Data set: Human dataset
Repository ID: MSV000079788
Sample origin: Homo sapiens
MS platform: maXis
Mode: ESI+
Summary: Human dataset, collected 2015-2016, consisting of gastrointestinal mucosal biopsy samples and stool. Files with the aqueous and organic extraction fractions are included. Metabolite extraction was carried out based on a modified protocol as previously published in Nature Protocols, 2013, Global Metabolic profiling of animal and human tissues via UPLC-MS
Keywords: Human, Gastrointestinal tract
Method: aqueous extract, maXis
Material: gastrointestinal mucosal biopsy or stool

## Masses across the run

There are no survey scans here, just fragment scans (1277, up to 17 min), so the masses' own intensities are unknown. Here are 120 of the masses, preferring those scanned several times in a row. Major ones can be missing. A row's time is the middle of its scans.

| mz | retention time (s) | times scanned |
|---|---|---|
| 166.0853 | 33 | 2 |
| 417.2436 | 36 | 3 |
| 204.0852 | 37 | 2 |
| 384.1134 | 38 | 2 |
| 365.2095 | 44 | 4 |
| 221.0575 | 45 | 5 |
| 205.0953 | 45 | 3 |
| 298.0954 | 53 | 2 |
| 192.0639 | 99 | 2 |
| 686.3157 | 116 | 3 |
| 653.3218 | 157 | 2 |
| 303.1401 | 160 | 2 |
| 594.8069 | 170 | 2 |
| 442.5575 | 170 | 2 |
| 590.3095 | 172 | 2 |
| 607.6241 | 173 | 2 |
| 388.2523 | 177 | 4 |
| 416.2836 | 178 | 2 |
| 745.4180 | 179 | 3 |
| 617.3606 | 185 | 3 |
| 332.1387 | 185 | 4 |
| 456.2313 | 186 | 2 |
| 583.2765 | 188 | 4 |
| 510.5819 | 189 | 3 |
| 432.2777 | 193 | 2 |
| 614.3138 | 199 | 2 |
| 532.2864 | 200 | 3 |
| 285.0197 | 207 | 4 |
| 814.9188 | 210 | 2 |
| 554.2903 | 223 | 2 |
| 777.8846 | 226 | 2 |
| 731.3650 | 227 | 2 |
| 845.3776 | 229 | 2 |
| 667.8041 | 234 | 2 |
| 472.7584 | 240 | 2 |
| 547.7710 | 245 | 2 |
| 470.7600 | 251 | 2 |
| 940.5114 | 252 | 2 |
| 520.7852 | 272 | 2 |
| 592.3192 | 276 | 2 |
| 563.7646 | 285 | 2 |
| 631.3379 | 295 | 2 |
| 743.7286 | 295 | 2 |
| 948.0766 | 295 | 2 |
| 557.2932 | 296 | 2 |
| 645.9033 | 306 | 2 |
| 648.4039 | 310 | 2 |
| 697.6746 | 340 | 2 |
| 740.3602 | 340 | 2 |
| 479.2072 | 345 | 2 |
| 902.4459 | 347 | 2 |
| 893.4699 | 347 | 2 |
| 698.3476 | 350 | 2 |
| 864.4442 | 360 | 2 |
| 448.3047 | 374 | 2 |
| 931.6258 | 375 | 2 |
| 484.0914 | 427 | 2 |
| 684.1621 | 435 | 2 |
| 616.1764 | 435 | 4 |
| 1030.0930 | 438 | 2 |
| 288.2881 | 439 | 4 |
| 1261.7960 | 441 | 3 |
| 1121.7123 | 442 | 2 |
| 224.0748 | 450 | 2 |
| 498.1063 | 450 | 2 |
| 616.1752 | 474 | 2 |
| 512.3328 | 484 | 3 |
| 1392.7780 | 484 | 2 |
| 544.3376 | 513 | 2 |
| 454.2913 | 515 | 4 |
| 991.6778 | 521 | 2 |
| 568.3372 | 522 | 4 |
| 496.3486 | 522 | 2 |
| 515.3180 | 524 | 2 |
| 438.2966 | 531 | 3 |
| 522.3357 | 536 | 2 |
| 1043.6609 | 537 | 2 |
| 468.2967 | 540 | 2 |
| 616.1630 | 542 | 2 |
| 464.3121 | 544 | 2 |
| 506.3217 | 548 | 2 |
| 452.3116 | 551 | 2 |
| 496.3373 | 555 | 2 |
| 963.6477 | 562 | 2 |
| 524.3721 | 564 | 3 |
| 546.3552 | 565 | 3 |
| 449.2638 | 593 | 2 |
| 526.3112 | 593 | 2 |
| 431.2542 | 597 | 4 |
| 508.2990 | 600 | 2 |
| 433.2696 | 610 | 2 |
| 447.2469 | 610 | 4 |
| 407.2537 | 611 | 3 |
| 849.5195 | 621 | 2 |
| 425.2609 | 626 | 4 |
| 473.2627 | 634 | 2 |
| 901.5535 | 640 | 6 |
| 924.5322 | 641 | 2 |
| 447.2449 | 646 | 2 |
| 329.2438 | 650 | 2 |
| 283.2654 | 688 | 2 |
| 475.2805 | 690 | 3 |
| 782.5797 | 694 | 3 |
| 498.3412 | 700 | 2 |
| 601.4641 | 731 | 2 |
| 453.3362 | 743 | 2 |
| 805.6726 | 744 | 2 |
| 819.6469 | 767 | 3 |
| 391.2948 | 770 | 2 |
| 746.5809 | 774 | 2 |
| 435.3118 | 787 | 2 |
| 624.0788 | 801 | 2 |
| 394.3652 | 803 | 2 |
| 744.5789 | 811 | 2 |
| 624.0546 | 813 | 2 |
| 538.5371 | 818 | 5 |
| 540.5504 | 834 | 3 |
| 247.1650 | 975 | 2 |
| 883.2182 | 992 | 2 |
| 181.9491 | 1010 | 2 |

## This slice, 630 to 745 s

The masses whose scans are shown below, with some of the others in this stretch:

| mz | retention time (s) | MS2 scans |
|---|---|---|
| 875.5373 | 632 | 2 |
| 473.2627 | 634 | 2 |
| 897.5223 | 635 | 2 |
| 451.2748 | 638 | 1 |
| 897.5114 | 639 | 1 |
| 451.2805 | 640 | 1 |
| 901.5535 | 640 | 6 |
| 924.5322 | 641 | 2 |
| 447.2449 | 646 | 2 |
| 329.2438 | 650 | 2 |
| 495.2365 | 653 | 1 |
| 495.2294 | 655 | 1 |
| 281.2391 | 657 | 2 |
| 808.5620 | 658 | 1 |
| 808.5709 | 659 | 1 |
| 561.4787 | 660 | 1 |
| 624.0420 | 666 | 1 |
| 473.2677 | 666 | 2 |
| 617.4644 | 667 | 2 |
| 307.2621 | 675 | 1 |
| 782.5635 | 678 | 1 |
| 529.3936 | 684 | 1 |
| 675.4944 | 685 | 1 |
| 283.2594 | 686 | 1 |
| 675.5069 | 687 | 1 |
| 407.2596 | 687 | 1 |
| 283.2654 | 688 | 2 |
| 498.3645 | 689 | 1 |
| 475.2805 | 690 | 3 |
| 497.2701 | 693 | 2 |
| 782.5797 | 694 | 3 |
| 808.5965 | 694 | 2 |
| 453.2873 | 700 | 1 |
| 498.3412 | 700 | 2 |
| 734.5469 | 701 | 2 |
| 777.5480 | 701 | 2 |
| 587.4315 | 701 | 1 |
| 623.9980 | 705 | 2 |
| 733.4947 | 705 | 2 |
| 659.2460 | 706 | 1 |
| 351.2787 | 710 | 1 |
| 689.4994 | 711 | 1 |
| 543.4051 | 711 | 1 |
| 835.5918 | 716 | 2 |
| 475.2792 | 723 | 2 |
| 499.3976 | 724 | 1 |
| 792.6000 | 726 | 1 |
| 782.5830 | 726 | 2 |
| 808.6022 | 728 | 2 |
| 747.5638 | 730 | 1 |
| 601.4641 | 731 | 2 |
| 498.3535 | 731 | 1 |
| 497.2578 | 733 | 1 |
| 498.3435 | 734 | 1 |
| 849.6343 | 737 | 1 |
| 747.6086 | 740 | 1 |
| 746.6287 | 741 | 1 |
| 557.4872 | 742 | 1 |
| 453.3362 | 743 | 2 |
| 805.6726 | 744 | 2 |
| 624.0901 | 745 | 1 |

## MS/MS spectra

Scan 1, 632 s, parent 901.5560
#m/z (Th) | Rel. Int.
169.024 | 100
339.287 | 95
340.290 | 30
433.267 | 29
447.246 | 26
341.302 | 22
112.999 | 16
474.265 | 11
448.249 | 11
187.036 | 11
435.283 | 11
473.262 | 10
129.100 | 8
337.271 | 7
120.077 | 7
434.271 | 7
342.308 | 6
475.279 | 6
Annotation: Ion formula probably C44H87O14P2+. This ion alone may not settle the call.
Assigned peaks:
  112.999 CH6O4P+
  169.024 C4H10O5P+
  337.271 C21H37O3+
  339.287 C21H39O3+
  341.302 C21H41O3+
  433.267 C22H42O6P+
  435.283 C22H44O6P+
  447.246 C22H40O7P+
  473.262 C24H42O7P+

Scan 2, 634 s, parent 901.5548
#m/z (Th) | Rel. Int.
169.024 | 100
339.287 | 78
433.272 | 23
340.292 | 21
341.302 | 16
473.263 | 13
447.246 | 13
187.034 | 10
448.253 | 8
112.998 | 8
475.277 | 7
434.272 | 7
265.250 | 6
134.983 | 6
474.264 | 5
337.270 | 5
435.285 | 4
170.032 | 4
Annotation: Ion formula probably C44H87O14P2+. This ion alone may not settle the call.
Assigned peaks:
  112.998 CH6O4P+
  134.983 C3H4O4P+
  169.024 C4H10O5P+
  187.034 C4H12O6P+
  265.250 C18H33O+
  337.270 C21H37O3+
  339.287 C21H39O3+
  341.302 C21H41O3+
  447.246 C22H40O7P+
  475.277 C24H44O7P+

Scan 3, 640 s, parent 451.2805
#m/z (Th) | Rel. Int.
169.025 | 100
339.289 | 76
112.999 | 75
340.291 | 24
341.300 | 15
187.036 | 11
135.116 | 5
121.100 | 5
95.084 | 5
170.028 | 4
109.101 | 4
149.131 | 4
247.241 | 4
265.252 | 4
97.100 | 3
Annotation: [M+H]+ of C22H43O7P; a weak lead is CCCCCCCCC=CCCCCCCCC(=O)OCC(O)COP(=O)(O)OC or something close to it. Likely class: Glycerophospholipids.
Assigned peaks:
  95.084 C7H11+
  109.101 C8H13+
  112.999 CH6O4P+
  121.100 C9H13+
  135.116 C10H15+
  169.025 C4H10O5P+
  187.036 C4H12O6P+
  339.289 C21H39O3+

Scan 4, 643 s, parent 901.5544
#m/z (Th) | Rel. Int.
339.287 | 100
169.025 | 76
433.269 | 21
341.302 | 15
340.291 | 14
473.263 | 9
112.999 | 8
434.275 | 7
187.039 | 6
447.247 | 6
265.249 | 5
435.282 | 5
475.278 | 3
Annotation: Comes out with scan 3, and together they fit one molecule, C22H43O7P, as [M+H]+ there and [2M+H]+ here. The ion is then C44H87O14P2+.
Assigned peaks:
  112.999 CH6O4P+
  169.025 C4H10O5P+
  265.249 C18H33O+
  339.287 C21H39O3+
  341.302 C21H41O3+
  435.282 C22H44O6P+

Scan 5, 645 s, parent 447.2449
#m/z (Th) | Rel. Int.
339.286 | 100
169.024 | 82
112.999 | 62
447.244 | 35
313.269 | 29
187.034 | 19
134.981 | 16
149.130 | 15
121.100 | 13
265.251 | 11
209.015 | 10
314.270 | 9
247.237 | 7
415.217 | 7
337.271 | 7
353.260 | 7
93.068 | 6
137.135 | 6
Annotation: Small ions: 121.100 C9H13+.

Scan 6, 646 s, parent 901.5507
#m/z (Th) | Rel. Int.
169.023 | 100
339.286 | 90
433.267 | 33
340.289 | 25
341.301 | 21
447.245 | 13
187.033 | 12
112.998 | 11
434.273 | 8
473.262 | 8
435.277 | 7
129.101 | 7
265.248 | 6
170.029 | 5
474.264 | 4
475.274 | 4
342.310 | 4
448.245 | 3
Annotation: Appears at about the same time as scan 3, and the two masses fit one molecule, C22H43O7P, as [M+H]+ there and [2M+H]+ here. The ion is then C44H87O14P2+.
Assigned peaks:
  112.998 CH6O4P+
  339.286 C21H39O3+
  341.301 C21H41O3+
  433.267 C22H42O6P+
  473.262 C24H42O7P+

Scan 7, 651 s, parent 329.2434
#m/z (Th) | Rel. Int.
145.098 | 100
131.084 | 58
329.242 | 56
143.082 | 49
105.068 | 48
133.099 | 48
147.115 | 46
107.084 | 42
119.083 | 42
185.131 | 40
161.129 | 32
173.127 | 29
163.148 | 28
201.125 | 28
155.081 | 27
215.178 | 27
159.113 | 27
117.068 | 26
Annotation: Ion formula probably C20H34NaO2+.
Assigned peaks:
  107.084 C8H11+
  131.084 C10H11+
  147.115 C11H15+
  163.148 C12H19+
  201.125 C12H18NaO+
  215.178 C16H23+
  329.242 C20H34NaO2+ precursor

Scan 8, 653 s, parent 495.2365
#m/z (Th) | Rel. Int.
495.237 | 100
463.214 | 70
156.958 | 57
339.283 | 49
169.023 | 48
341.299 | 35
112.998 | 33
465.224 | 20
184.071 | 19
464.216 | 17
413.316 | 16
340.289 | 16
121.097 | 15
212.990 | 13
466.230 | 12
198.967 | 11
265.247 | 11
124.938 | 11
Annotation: Mass differences fit CH2O to 465.224. Small ions: 169.023 C6H5N2O4+.

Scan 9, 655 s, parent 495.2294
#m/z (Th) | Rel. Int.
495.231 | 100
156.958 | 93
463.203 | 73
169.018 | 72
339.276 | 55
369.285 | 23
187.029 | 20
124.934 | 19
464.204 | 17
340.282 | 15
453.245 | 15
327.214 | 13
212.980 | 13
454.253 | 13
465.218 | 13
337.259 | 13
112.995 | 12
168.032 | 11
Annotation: Mass differences fit CH2O to 465.218, CH4O to 463.203.

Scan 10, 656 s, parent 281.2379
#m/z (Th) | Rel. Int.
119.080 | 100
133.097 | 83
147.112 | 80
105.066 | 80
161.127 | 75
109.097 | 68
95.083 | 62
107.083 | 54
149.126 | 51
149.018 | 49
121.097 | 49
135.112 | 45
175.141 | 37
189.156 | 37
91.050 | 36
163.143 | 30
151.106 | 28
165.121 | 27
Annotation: No confident match or formula.

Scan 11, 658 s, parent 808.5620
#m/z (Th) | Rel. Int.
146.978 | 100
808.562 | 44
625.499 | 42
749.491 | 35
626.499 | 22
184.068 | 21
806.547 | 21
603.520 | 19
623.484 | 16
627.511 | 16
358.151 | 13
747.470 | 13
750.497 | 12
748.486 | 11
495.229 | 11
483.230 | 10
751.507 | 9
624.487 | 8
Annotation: Ion formula probably C42H83NO11P+. This spectrum alone may not be enough to confirm it.
Assigned peaks:
  358.151 C17H27O6P+•
  483.230 C21H40O10P+
  495.229 C22H40O10P+
  623.484 C37H67O7+
  625.499 C37H69O7+
  748.486 C39H73O11P+•
  749.491 C39H74O11P+
  751.507 C39H76O11P+
  808.562 C42H83NO11P+ precursor
Chance of each structure for C42H82NO11P [M+H]+:
  CCCCCCCCCCCCCCCC(=O)OCC(COP(=O)([O-])OCC[N+](C)(C)C)OC(=O)CCCCCCCC1OOC(CCCCCCCC)O1, p=0.15
  other, p=0.85

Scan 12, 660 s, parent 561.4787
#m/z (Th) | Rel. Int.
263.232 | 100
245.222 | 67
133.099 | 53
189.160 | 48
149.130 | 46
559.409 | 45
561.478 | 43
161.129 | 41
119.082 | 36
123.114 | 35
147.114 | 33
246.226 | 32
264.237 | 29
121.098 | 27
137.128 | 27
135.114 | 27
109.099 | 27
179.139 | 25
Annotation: Not annotated.

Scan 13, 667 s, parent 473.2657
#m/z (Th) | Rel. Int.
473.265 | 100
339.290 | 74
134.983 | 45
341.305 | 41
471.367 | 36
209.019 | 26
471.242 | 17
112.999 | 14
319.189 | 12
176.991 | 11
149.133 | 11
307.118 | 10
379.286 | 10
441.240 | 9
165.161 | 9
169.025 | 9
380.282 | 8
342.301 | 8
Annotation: Mass differences fit CH4O to 441.240.

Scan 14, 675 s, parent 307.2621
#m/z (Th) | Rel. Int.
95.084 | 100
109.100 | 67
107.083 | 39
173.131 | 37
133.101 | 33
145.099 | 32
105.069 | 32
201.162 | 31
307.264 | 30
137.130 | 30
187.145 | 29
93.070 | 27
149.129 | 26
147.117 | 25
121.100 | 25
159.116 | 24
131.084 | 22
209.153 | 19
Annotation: Ion C20H35O2+, likely [M+H]+ of C20H34O2; structure open. This scan alone may not settle the call.
Assigned peaks:
  93.070 C7H9+
  95.084 C7H11+
  105.069 C8H9+
  109.100 C8H13+
  121.100 C9H13+
  131.084 C10H11+
  133.101 C10H13+
  145.099 C11H13+
  159.116 C12H15+
  209.153 C13H21O2+
  307.264 C20H35O2+ precursor

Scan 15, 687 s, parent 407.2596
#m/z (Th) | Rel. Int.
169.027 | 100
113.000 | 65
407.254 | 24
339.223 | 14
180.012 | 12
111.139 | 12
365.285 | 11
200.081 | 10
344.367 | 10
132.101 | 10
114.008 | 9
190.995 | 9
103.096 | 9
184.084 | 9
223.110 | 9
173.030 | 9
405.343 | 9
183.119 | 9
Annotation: Small ions: 103.096 C3H11N4+.

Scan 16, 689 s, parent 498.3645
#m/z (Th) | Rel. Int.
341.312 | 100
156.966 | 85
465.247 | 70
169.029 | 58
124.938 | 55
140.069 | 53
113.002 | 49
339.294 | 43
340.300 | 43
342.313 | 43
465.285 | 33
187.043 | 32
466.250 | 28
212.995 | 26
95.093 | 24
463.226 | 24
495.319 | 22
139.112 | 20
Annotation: Small ions: 139.112 C9H15O+.

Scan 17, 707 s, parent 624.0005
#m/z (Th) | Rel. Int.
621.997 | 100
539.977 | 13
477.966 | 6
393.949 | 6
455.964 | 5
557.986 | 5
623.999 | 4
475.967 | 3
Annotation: Reads as inorganic or metal-containing ion.

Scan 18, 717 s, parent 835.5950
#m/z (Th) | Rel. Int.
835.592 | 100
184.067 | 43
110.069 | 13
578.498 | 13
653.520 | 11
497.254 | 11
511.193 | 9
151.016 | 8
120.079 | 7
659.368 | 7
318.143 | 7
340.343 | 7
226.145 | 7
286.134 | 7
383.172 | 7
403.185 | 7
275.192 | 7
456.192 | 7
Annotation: Ion formula probably C47H84N2O8P+.
Assigned peaks:
  226.145 C15H18N2+•
  497.254 C25H40NO7P+•
  835.592 C47H84N2O8P+ precursor

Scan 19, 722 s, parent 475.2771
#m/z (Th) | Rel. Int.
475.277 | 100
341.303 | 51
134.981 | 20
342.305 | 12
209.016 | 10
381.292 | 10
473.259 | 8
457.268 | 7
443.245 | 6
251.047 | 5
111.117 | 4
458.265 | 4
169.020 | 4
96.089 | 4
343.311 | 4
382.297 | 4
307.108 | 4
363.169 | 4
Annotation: [M+Na]+ of C22H45O7P; a weak lead is CCCCCCCCCCCCCCCCCC(=O)OCC(O)COP(=O)(O)OC or something close to it. Likely class: Glycerophospholipids.
Assigned peaks:
  111.117 C8H15+
  134.981 CH5NaO4P+
  209.016 C4H11NaO6P+
  341.303 C21H41O3+
  381.292 C21H42NaO4+
  457.268 C22H43NaO6P+
  475.277 C22H45NaO7P+ precursor

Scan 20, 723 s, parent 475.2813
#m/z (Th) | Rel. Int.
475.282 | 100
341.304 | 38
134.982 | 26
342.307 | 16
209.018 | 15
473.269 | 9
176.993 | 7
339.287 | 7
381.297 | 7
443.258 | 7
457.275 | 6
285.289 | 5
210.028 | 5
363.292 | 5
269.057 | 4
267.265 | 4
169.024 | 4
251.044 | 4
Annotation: Unknown.

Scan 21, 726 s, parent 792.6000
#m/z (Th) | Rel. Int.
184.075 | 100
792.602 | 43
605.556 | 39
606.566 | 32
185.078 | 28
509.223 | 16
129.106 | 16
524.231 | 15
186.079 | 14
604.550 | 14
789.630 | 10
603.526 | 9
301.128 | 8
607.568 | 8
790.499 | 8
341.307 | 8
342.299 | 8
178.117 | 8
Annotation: Ion formula probably C45H83N3O6P+.
Assigned peaks:
  178.117 C6H16N3O3+
  184.075 C12H10NO+
  301.128 C13H22N2O4P+
  792.602 C45H83N3O6P+ precursor

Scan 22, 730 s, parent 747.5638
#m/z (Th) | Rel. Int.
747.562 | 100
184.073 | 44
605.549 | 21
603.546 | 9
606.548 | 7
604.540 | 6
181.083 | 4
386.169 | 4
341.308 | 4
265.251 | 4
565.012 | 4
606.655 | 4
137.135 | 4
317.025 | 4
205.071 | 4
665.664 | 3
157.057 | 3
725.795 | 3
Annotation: Ion formula probably C40H80N2O8P+.
Assigned peaks:
  205.071 C7H14N2O3P+
  265.251 C18H33O+
  386.169 C18H29NO6P+
  604.540 C35H75NO4P+
  747.562 C40H80N2O8P+ precursor

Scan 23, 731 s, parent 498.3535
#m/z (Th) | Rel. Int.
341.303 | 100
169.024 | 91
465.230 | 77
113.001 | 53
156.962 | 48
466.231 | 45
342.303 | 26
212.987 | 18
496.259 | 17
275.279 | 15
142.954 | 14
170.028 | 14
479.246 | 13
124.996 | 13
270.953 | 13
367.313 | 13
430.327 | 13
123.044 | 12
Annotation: Small ions: 123.044 C7H7O2+.

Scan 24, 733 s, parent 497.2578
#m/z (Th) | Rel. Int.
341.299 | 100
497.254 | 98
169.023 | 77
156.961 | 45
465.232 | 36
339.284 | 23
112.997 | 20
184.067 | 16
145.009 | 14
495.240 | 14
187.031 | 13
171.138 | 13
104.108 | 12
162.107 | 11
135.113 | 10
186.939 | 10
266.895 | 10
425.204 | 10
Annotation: Mass differences fit CH4O to 465.232. Small ions: 171.138 C10H19O2+, 104.108 C5H14NO+.

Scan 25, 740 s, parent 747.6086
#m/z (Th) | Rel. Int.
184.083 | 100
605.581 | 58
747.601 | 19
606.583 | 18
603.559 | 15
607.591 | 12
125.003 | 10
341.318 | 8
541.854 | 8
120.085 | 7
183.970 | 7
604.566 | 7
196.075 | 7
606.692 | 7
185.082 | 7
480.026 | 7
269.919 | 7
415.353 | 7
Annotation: Ion formula probably C42H85NO7P+. The selected precursor is its M+1 isotope peak.

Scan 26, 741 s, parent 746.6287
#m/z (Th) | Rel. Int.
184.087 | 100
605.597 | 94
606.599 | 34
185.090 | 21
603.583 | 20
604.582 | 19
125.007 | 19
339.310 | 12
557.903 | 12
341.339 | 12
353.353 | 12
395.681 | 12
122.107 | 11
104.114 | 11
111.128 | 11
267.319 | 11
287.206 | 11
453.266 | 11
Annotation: Ion formula probably C46H84NO6+.
Assigned peaks:
  184.087 C13H12O+•
  341.339 C22H45O2+
  603.583 C44H75+
  604.582 C43H74N+
  605.597 C44H77+

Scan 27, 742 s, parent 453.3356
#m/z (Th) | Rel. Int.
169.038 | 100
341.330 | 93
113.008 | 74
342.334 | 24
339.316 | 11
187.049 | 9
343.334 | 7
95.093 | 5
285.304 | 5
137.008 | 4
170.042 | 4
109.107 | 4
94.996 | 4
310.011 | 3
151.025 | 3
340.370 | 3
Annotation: Ion formula probably C30H45O3+. This scan alone may not settle the call. Some main peaks are unassigned, so the spectrum may be mixed.

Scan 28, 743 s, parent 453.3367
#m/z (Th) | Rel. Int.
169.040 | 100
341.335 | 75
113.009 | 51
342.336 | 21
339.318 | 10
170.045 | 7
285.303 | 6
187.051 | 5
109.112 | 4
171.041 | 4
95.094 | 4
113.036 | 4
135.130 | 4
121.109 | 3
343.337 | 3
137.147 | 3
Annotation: Ion formula probably C30H45O3+. This scan alone may not settle the call. Some main peaks are unassigned, so the spectrum may be mixed.

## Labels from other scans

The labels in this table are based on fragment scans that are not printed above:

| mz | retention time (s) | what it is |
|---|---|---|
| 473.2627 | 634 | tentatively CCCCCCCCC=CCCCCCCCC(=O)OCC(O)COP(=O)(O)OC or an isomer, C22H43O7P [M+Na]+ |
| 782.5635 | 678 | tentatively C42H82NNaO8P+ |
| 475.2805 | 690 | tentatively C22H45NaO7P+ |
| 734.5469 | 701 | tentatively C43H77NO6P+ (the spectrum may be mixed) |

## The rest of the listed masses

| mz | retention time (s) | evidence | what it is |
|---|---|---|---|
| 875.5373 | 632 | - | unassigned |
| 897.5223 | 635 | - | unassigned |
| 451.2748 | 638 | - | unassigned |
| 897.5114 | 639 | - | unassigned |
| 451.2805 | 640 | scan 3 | tentatively CCCCCCCCC=CCCCCCCCC(=O)OCC(O)COP(=O)(O)OC or an isomer, C22H43O7P [M+H]+ |
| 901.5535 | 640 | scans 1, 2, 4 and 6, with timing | probably [2M+H]+ of the molecule that gives 451.2805 (tentatively CCCCCCCCC=CCCCCCCCC(=O)OCC(O)COP(=O)(O)OC or an isomer) |
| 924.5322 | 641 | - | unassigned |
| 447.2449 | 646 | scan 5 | unassigned |
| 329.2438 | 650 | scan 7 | tentatively C20H34NaO2+ |
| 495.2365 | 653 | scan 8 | unassigned |
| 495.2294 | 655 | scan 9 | unassigned |
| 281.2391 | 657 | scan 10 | unassigned |
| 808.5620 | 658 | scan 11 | tentatively C42H83NO11P+ |
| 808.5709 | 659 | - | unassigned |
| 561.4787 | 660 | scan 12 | unassigned |
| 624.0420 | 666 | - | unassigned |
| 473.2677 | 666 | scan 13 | unassigned |
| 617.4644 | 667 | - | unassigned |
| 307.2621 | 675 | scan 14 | probably C20H34O2 [M+H]+ |
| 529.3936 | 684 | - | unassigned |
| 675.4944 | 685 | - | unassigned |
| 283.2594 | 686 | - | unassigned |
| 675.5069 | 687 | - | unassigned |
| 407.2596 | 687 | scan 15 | unassigned |
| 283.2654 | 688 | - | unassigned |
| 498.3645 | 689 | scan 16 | unassigned |
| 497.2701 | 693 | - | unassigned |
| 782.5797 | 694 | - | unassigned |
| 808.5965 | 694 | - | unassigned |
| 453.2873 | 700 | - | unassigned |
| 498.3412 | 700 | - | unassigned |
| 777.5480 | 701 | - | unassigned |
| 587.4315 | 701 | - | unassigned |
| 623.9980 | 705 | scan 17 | probably an inorganic or metal-containing ion |
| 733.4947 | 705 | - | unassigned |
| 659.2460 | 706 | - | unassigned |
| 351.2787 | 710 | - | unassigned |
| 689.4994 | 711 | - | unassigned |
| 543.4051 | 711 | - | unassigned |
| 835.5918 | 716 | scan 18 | tentatively C47H84N2O8P+ |
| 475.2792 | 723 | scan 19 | tentatively CCCCCCCCCCCCCCCCCC(=O)OCC(O)COP(=O)(O)OC or an isomer, C22H45O7P [M+Na]+ |
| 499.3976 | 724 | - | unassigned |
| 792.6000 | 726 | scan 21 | tentatively C45H83N3O6P+ |
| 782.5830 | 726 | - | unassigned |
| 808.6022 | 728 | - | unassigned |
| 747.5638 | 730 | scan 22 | tentatively C40H80N2O8P+ |
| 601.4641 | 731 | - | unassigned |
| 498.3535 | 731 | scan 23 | unassigned |
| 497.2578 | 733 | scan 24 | unassigned |
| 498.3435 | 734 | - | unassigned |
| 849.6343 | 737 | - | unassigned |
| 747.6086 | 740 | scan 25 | perhaps an isotope peak of C42H85NO7P+ |
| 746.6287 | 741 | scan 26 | tentatively C46H84NO6+ |
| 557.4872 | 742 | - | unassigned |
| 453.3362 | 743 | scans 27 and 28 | tentatively C30H45O3+ (the spectrum may be mixed) |
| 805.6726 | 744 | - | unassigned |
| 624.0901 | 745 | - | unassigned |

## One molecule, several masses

- At 640 s, 2 masses probably come from one molecule, tentatively CCCCCCCCC=CCCCCCCCC(=O)OCC(O)COP(=O)(O)OC or an isomer (C22H43O7P): 451.2805 [M+H]+ and 901.5535 [2M+H]+.